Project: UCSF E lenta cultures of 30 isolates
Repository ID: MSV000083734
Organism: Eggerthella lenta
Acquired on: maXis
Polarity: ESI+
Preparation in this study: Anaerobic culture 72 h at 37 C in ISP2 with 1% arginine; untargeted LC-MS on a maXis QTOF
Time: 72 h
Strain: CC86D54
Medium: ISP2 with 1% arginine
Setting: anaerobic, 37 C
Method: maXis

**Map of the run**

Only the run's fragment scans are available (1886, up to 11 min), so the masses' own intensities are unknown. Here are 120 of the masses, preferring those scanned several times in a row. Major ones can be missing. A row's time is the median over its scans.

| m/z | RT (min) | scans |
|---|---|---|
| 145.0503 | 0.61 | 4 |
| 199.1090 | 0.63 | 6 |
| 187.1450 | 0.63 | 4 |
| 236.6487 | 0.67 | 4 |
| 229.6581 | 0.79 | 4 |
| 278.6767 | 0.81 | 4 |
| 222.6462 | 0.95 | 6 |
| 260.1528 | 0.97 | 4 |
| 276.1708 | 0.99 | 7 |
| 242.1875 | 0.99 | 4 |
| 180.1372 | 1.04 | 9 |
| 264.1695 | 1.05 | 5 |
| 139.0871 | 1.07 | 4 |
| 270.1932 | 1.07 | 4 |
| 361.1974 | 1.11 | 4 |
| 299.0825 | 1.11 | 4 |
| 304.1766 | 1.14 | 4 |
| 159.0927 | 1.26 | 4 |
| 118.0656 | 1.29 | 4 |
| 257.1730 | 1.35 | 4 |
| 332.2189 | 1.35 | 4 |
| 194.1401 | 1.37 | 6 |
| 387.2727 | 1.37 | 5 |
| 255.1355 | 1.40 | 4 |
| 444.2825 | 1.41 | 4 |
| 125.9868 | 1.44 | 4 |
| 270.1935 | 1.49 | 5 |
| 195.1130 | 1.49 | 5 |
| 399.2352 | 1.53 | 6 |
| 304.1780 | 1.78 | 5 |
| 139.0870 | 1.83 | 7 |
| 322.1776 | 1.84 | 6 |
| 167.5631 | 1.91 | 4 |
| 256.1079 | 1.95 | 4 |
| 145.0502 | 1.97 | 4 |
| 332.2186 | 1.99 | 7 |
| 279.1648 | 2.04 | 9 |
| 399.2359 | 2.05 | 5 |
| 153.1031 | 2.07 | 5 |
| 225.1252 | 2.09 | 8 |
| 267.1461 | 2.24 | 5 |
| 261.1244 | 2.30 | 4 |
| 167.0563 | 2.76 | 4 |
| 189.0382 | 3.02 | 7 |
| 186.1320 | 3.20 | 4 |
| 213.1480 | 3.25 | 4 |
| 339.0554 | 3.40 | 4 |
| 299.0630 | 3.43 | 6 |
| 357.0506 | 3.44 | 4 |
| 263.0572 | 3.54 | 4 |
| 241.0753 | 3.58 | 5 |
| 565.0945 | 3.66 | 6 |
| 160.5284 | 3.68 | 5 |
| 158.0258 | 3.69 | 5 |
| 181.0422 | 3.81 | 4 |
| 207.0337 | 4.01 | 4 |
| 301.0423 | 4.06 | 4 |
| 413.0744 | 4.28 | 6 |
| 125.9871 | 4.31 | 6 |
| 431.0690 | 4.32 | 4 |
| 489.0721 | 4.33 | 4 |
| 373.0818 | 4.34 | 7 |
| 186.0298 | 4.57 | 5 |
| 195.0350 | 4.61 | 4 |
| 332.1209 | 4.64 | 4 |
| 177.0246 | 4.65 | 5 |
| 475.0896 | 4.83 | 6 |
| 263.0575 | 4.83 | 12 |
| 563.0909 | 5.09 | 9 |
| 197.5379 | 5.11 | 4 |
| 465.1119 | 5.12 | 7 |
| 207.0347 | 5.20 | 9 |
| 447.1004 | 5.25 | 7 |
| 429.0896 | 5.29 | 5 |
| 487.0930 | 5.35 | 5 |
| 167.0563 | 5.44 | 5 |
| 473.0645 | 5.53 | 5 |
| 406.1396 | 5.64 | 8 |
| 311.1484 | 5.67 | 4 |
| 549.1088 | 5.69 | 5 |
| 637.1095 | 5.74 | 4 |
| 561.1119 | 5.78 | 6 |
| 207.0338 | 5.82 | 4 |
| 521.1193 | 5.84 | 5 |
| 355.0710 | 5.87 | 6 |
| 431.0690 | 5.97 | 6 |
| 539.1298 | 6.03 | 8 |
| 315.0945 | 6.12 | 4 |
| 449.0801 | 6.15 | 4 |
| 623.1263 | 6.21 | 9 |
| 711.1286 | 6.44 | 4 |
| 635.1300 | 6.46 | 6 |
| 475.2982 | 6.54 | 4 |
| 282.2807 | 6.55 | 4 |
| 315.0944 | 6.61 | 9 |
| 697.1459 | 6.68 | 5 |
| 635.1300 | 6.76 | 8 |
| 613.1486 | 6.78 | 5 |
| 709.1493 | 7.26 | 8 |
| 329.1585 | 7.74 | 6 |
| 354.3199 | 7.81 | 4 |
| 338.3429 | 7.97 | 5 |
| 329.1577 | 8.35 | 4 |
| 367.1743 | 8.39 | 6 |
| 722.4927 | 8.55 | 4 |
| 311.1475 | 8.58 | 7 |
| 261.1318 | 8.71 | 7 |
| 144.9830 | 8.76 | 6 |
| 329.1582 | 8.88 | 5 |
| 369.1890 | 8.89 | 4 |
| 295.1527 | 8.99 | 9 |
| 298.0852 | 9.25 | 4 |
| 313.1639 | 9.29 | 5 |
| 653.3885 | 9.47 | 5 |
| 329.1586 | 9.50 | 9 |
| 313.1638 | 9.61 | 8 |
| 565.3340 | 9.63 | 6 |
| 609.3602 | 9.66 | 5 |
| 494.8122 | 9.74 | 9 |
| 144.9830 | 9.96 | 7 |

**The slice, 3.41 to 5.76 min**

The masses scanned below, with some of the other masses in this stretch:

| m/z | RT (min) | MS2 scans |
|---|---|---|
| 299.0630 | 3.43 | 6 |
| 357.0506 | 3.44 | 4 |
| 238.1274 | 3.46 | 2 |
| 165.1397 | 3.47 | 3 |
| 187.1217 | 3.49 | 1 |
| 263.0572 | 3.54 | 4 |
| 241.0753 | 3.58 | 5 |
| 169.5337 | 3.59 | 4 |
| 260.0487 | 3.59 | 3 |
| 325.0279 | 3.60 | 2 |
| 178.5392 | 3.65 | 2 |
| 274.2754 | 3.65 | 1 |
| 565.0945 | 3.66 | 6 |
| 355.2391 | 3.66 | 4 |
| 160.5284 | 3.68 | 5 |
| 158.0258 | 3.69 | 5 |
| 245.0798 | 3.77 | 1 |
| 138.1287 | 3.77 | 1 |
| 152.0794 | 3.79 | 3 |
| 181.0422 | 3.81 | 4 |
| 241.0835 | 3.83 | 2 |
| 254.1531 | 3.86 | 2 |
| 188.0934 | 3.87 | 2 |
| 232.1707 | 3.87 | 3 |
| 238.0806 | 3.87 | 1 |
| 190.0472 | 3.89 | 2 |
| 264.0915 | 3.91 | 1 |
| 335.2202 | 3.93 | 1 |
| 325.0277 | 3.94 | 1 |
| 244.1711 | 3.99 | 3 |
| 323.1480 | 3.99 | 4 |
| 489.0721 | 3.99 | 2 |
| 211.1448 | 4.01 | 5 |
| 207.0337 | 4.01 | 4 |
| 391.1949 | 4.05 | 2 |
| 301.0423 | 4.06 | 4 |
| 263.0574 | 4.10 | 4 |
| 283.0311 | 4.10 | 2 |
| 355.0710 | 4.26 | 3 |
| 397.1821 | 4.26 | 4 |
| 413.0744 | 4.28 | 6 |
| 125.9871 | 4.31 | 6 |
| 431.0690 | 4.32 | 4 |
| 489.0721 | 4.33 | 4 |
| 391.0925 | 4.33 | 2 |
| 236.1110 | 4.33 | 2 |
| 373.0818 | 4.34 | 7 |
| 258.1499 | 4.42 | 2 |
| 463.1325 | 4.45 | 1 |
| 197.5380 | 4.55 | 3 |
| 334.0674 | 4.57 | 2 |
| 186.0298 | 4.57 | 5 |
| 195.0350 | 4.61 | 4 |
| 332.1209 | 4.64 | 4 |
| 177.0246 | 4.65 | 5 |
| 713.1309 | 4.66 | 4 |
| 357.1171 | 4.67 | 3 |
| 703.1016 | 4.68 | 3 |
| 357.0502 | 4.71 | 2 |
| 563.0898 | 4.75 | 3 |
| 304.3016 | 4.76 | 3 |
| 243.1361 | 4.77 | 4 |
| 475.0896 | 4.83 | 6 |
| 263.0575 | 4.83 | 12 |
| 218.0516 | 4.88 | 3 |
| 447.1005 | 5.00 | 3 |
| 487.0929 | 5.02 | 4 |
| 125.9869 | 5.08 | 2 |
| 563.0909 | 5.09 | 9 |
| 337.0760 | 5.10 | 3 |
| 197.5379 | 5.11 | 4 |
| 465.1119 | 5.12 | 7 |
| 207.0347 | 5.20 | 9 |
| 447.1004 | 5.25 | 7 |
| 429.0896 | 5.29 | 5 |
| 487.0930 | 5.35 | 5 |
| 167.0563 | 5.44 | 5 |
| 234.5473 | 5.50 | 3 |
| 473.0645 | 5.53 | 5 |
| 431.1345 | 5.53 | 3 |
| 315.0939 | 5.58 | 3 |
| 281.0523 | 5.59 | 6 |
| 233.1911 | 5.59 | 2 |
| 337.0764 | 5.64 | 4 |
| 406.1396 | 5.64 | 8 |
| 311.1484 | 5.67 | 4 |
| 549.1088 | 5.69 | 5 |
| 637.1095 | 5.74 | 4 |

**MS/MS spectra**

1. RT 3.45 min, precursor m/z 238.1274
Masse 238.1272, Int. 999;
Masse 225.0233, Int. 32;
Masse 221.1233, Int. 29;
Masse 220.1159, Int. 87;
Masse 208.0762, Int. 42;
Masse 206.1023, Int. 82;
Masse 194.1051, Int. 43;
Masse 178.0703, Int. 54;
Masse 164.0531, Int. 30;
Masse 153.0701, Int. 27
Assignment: Losses from the precursor: H2O to 220.1159.

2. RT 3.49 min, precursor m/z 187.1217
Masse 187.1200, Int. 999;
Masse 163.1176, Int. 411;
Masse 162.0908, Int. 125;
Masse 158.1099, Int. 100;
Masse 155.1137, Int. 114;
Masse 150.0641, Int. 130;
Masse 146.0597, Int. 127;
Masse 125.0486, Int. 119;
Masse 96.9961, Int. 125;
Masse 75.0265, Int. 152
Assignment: Tentative composition C10H16N2Na+. Another ion of the same compound would help confirm this. Some main peaks are unassigned, so the spectrum may be mixed.

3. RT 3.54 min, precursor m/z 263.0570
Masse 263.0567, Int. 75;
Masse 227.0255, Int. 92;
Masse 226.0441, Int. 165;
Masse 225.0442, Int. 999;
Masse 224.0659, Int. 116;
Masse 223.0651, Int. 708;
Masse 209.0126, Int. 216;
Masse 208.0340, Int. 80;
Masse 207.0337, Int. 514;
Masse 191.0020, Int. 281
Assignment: Reads as siloxane background ion. Estimated probability 0.95.

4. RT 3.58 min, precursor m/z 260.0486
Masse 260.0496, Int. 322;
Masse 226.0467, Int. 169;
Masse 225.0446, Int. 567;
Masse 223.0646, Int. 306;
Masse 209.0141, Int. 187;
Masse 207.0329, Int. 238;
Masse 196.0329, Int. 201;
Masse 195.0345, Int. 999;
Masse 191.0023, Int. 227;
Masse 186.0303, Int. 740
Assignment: Reads as metal adduct ion. Estimated probability 0.54.

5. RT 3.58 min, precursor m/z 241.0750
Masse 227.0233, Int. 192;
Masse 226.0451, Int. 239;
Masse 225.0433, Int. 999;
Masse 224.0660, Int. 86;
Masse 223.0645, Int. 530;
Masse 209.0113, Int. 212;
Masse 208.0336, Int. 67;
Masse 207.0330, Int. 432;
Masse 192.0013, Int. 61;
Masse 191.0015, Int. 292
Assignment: Reads as siloxane background ion. Estimated probability 0.95.

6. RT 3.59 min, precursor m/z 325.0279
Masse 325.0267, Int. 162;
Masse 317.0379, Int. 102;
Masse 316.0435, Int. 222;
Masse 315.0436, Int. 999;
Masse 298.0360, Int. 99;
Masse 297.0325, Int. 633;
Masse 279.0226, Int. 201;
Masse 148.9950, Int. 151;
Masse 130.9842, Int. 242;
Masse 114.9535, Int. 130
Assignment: Reads as calcium adduct ion (CaC9H17O8S+). Estimated probability 0.61.

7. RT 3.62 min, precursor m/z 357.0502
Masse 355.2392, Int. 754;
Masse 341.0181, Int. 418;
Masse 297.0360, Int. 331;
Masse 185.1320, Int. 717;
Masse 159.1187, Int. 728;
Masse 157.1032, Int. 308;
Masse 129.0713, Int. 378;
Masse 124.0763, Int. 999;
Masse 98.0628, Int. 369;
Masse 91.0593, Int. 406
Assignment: By mass alone: 124.0763 C7H10NO+.

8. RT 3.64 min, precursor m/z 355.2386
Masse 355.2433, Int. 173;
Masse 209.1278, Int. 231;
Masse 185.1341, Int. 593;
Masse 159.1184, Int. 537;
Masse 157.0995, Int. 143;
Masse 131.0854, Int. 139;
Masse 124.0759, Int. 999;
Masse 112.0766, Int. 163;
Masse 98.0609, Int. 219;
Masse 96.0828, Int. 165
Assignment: C22H31N2O2+; most likely C22H30N2O2 as [M+H]+. No structure assigned. This scan alone may not settle the call. Estimated probability 0.73.
Peak formulas, by exact mass:
m/z 98.0609 C5H8NO+
m/z 112.0766 C6H10NO+
m/z 124.0759 C7H10NO+
m/z 131.0854 C10H11+
m/z 209.1278 C11H17N2O2+

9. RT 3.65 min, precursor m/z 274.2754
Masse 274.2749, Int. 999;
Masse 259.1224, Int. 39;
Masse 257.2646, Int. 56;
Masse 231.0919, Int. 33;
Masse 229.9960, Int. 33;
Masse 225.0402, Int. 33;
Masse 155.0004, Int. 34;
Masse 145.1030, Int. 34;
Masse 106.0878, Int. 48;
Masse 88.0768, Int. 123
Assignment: Tentative composition C16H36NO2+.

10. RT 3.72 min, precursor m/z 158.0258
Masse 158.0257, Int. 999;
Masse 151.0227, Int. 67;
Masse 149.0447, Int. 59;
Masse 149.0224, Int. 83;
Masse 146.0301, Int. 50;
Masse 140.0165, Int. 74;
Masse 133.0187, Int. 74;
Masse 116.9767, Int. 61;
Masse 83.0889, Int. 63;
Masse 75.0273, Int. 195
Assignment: Unknown.

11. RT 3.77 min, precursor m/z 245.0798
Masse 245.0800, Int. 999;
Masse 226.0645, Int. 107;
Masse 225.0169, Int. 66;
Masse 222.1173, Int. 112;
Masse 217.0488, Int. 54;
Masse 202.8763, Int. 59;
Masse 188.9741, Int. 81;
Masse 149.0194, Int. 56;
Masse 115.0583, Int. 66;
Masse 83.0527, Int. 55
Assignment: Tentative composition C12H14NaO4+. This scan alone may not settle the call.

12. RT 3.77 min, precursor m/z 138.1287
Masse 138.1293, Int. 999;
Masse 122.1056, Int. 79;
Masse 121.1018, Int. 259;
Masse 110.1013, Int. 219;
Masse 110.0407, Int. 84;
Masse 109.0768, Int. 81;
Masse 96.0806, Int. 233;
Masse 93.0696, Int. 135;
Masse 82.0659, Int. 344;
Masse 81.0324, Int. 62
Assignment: The ion is C9H16N+. This scan alone may not settle the call. Estimated probability 0.93.
Peak formulas, by exact mass:
m/z 82.0659 C5H8N+
m/z 93.0696 C7H9+
m/z 96.0806 C6H10N+
m/z 121.1018 C9H13+
m/z 138.1293 C9H16N+ precursor
Possible structures for C9H15N [M+H]+ (probability):
Triallylamine, C=CCN(CC=C)CC=C 0.31
4-methylideneoct-2-en-1-imine, C=C(C=CC=N)CCCC 0.03
none of these 0.66

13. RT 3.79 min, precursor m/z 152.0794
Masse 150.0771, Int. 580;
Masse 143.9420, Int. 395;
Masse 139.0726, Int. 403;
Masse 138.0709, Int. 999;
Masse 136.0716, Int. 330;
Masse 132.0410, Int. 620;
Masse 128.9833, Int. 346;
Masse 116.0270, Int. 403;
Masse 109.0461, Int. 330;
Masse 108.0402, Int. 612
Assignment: No confident match or formula.

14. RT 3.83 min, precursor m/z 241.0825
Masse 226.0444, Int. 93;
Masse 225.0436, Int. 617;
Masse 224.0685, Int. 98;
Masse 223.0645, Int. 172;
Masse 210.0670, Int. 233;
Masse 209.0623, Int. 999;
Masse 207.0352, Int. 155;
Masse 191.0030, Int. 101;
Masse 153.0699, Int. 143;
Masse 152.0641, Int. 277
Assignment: Reads as metal adduct ion. Estimated probability 0.54.

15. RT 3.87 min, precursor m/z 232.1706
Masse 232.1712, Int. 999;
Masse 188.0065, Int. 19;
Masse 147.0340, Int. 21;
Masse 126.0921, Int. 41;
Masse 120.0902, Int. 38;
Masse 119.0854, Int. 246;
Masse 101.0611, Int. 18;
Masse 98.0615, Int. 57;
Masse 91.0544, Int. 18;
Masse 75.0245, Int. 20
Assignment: Tentative composition C15H22NO+. Estimated probability 0.84.
Peak formulas, by exact mass:
m/z 91.0544 C7H7+
m/z 119.0854 C9H11+
m/z 126.0921 C7H12NO+
m/z 232.1712 C15H22NO+ precursor

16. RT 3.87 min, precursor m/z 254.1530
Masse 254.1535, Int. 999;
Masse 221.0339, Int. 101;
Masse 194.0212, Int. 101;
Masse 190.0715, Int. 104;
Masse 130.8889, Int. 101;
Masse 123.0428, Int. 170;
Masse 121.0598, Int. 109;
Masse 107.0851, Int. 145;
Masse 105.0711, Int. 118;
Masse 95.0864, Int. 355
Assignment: Tentative composition C15H21NNaO+. Another ion of the same compound would help confirm this.

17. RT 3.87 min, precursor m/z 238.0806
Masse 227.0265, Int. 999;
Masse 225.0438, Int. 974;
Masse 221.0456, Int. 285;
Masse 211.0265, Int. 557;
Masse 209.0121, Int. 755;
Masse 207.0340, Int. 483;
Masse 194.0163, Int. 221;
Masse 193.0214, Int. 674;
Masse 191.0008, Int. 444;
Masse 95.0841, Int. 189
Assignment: Reads as calcium adduct ion (CaC10H18N2S+). This scan alone may not settle the call. Estimated probability 0.85.

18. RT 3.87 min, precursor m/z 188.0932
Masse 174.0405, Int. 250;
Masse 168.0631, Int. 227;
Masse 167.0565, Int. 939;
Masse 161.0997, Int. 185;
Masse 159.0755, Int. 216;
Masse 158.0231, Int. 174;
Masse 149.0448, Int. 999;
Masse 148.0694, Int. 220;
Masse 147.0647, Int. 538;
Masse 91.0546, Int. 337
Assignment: Reads as siloxane background ion. This scan alone may not settle the call. Estimated probability 0.93.

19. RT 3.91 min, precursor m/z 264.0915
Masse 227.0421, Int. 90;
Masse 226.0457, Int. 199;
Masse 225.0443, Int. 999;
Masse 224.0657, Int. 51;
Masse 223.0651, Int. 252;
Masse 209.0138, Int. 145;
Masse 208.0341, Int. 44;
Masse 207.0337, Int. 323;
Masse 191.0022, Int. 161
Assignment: Reads as siloxane background ion. Estimated probability 0.95.

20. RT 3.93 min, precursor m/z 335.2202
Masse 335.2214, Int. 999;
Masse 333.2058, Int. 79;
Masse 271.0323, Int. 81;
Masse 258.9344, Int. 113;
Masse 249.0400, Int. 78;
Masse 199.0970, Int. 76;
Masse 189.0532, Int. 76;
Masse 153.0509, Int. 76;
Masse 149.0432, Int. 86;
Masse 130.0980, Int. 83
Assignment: Tentative composition C18H32NaO4+.

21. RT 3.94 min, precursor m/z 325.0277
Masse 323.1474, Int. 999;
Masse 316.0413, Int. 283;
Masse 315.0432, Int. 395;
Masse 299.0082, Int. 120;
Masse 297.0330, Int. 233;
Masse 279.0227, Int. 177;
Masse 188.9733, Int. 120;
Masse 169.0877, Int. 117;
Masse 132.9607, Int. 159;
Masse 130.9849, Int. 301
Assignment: Reads as siloxane background ion. This scan alone may not settle the call. Estimated probability 0.89.

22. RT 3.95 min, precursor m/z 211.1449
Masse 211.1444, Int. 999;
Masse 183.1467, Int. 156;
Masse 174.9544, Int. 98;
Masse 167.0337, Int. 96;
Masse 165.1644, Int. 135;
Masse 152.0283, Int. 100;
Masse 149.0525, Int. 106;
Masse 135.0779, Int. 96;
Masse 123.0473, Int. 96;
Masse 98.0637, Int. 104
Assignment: The ion is C11H19N2O2+. This scan alone may not settle the call.

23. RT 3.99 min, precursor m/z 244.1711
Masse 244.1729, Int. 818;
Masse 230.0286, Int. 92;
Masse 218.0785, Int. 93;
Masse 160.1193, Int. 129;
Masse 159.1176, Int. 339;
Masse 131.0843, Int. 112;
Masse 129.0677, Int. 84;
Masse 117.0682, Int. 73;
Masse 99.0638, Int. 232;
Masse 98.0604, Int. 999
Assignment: By mass alone: 159.1176 C12H15+. Candidate ion formulas, none certain: C16H22NO+ 0.14.

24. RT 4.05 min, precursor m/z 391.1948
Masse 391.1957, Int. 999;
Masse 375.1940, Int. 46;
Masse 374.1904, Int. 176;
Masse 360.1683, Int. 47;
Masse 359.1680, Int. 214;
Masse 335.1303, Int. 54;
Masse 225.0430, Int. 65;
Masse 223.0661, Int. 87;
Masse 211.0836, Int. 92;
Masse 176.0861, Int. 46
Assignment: Losses from the precursor: CH4O to 359.1680, C4H8 to 335.1303.

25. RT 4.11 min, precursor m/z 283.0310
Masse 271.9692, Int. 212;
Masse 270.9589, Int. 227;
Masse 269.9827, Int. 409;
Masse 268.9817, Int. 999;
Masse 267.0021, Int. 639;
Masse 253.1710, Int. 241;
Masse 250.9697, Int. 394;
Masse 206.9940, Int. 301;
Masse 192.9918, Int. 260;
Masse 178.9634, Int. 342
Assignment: Not annotated.

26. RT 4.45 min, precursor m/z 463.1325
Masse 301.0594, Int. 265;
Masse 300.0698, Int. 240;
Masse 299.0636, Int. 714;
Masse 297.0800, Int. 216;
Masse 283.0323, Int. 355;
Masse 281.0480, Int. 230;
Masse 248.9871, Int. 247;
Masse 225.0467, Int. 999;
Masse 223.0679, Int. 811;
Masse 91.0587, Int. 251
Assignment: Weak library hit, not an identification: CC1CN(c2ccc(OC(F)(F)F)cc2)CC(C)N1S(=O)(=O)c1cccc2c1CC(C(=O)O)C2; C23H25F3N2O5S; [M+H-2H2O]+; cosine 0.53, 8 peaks.

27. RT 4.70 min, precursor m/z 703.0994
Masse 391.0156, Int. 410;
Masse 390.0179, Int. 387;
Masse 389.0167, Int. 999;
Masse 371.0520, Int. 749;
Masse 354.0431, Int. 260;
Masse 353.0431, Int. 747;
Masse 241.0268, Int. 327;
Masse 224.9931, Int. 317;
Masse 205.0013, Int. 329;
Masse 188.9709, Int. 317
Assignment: No confident match or formula.

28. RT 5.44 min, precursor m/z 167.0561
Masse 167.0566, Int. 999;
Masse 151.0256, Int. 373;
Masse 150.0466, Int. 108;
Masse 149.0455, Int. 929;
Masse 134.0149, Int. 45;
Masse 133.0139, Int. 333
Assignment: The ion is C6H15OS2+. Another ion of the same compound would help confirm this. Estimated probability 0.94.
Peak formulas, by exact mass:
m/z 133.0139 C5H9S2+
m/z 149.0455 C6H13S2+
m/z 151.0256 C5H11OS2+
m/z 167.0566 C6H15OS2+ precursor

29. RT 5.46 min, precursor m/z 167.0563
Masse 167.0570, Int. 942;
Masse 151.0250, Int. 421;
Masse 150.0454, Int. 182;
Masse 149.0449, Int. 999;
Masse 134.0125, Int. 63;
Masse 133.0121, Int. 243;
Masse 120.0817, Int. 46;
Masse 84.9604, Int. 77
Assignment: The ion is C6H15OS2+. Another ion of the same compound would help confirm this. Estimated probability 0.92.
Peak formulas, by exact mass:
m/z 149.0449 C6H13S2+
m/z 151.0250 C5H11OS2+
m/z 167.0570 C6H15OS2+ precursor

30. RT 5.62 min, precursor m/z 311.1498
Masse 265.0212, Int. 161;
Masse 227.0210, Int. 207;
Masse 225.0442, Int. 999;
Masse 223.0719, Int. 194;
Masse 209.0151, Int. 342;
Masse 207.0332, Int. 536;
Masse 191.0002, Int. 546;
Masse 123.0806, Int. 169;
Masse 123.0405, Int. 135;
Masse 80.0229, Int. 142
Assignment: Unassigned.

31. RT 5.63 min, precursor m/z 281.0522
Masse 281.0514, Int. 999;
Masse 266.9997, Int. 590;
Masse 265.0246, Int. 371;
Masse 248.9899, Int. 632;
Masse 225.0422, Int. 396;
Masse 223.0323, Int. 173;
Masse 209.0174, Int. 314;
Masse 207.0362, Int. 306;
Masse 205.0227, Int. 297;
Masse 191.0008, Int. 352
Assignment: Not annotated.

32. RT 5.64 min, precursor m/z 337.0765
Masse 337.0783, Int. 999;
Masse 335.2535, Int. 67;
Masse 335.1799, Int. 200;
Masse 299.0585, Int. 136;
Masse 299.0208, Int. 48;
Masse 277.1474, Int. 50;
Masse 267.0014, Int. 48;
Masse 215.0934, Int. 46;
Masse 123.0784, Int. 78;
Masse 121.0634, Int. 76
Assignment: Unknown.

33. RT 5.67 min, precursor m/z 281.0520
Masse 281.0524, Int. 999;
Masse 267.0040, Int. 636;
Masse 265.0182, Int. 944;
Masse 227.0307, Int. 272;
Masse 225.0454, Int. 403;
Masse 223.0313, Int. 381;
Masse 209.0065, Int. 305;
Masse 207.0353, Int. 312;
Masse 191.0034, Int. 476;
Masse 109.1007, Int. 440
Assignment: Unknown.

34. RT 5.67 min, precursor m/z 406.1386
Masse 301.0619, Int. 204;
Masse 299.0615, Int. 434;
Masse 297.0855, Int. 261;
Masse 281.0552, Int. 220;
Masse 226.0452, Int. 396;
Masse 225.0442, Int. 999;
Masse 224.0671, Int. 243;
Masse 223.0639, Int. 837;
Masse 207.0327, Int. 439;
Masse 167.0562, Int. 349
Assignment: Reads as siloxane background ion. Estimated probability 0.95.

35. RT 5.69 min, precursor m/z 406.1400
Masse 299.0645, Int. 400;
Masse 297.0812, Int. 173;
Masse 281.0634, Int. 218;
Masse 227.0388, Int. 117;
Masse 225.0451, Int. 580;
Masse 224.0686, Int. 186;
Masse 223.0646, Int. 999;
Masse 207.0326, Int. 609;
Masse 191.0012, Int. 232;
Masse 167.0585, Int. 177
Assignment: Reads as siloxane background ion. Estimated probability 0.95.

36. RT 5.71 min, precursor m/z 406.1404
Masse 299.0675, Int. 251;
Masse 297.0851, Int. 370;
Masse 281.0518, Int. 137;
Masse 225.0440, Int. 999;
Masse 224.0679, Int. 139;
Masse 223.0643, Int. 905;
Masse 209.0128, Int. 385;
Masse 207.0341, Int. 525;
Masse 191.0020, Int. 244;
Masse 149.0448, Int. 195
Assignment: Reads as siloxane background ion. Estimated probability 0.95.

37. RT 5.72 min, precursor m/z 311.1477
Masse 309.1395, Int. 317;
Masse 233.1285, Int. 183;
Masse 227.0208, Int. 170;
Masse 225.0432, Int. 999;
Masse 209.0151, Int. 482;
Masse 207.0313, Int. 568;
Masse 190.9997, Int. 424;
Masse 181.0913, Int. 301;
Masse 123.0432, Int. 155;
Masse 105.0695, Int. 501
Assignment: Tentative composition C14H24NaO6+. The call may need more than this one scan. Some main peaks are unassigned, so the spectrum may be mixed.

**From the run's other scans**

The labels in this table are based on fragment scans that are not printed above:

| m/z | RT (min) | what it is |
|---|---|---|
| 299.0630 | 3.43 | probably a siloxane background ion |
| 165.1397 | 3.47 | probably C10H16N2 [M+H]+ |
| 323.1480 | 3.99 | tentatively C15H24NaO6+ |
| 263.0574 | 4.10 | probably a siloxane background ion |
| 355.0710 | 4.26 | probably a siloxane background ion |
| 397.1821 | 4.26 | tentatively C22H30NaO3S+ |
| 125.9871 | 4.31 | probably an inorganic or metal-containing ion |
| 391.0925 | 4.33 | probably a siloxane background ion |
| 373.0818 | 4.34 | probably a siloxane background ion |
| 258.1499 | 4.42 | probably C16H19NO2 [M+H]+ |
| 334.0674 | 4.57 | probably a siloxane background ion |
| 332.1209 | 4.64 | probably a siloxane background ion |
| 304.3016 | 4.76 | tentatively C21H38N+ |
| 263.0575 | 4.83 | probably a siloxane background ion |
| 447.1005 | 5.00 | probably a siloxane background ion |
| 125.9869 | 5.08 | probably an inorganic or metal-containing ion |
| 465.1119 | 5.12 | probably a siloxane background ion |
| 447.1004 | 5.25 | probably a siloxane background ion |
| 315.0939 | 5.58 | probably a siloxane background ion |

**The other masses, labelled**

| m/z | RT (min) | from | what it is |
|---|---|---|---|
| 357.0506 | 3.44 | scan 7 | unknown |
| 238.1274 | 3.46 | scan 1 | unknown |
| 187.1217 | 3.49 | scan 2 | tentatively C10H16N2Na+ (the spectrum may be mixed) |
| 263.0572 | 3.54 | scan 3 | probably a siloxane background ion |
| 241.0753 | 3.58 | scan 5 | probably a siloxane background ion |
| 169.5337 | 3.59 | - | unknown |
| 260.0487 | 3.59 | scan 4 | probably a metal adduct ion |
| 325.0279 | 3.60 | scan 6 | probably a calcium adduct ion |
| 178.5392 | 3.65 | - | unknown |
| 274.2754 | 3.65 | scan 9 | tentatively C16H36NO2+ |
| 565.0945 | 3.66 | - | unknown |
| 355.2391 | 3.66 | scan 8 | probably C22H30N2O2 [M+H]+ |
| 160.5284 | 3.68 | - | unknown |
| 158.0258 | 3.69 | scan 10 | unknown |
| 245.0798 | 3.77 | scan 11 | tentatively C12H14NaO4+ |
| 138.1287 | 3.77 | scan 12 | probably C9H16N+ |
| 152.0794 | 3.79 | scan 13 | unknown |
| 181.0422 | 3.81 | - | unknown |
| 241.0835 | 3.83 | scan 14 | probably a metal adduct ion |
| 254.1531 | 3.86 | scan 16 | tentatively C15H21NNaO+ |
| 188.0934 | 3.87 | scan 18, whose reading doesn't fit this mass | unknown |
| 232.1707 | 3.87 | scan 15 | tentatively C15H22NO+ |
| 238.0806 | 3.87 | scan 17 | probably a calcium adduct ion |
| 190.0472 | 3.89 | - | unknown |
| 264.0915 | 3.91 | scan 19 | probably a siloxane background ion |
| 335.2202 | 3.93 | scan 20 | tentatively C18H32NaO4+ |
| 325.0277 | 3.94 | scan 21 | probably a siloxane background ion |
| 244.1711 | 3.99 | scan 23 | unknown |
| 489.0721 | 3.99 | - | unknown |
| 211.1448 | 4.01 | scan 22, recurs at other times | probably C11H19N2O2+ (perhaps background, or a peak's tail) |
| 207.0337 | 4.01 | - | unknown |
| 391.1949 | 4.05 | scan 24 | unknown |
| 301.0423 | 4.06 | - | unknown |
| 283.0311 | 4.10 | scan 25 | unknown |
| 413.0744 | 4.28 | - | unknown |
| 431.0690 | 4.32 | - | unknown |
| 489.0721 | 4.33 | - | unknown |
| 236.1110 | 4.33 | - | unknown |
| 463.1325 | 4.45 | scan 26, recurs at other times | unknown (perhaps background, or a peak's tail) |
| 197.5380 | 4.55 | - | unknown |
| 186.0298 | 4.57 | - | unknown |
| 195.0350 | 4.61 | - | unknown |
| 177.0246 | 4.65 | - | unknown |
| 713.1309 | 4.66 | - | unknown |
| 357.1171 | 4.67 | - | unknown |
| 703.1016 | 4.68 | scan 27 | unknown |
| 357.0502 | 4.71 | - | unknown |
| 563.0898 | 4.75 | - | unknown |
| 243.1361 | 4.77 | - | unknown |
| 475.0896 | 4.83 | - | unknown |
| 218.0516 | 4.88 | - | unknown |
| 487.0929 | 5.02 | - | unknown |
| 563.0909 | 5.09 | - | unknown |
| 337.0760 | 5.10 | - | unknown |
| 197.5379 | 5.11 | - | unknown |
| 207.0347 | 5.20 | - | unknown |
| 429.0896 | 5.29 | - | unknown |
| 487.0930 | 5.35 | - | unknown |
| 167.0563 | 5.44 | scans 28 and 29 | probably C6H15OS2+ |
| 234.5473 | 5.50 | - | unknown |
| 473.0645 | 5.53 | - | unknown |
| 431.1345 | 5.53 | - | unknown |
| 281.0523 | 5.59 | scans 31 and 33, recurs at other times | unknown (perhaps background, or a peak's tail) |
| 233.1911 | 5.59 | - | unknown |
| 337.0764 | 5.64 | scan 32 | unknown |
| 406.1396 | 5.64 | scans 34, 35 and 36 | probably a siloxane background ion |
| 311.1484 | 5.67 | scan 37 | tentatively C14H24NaO6+ (the spectrum may be mixed) |
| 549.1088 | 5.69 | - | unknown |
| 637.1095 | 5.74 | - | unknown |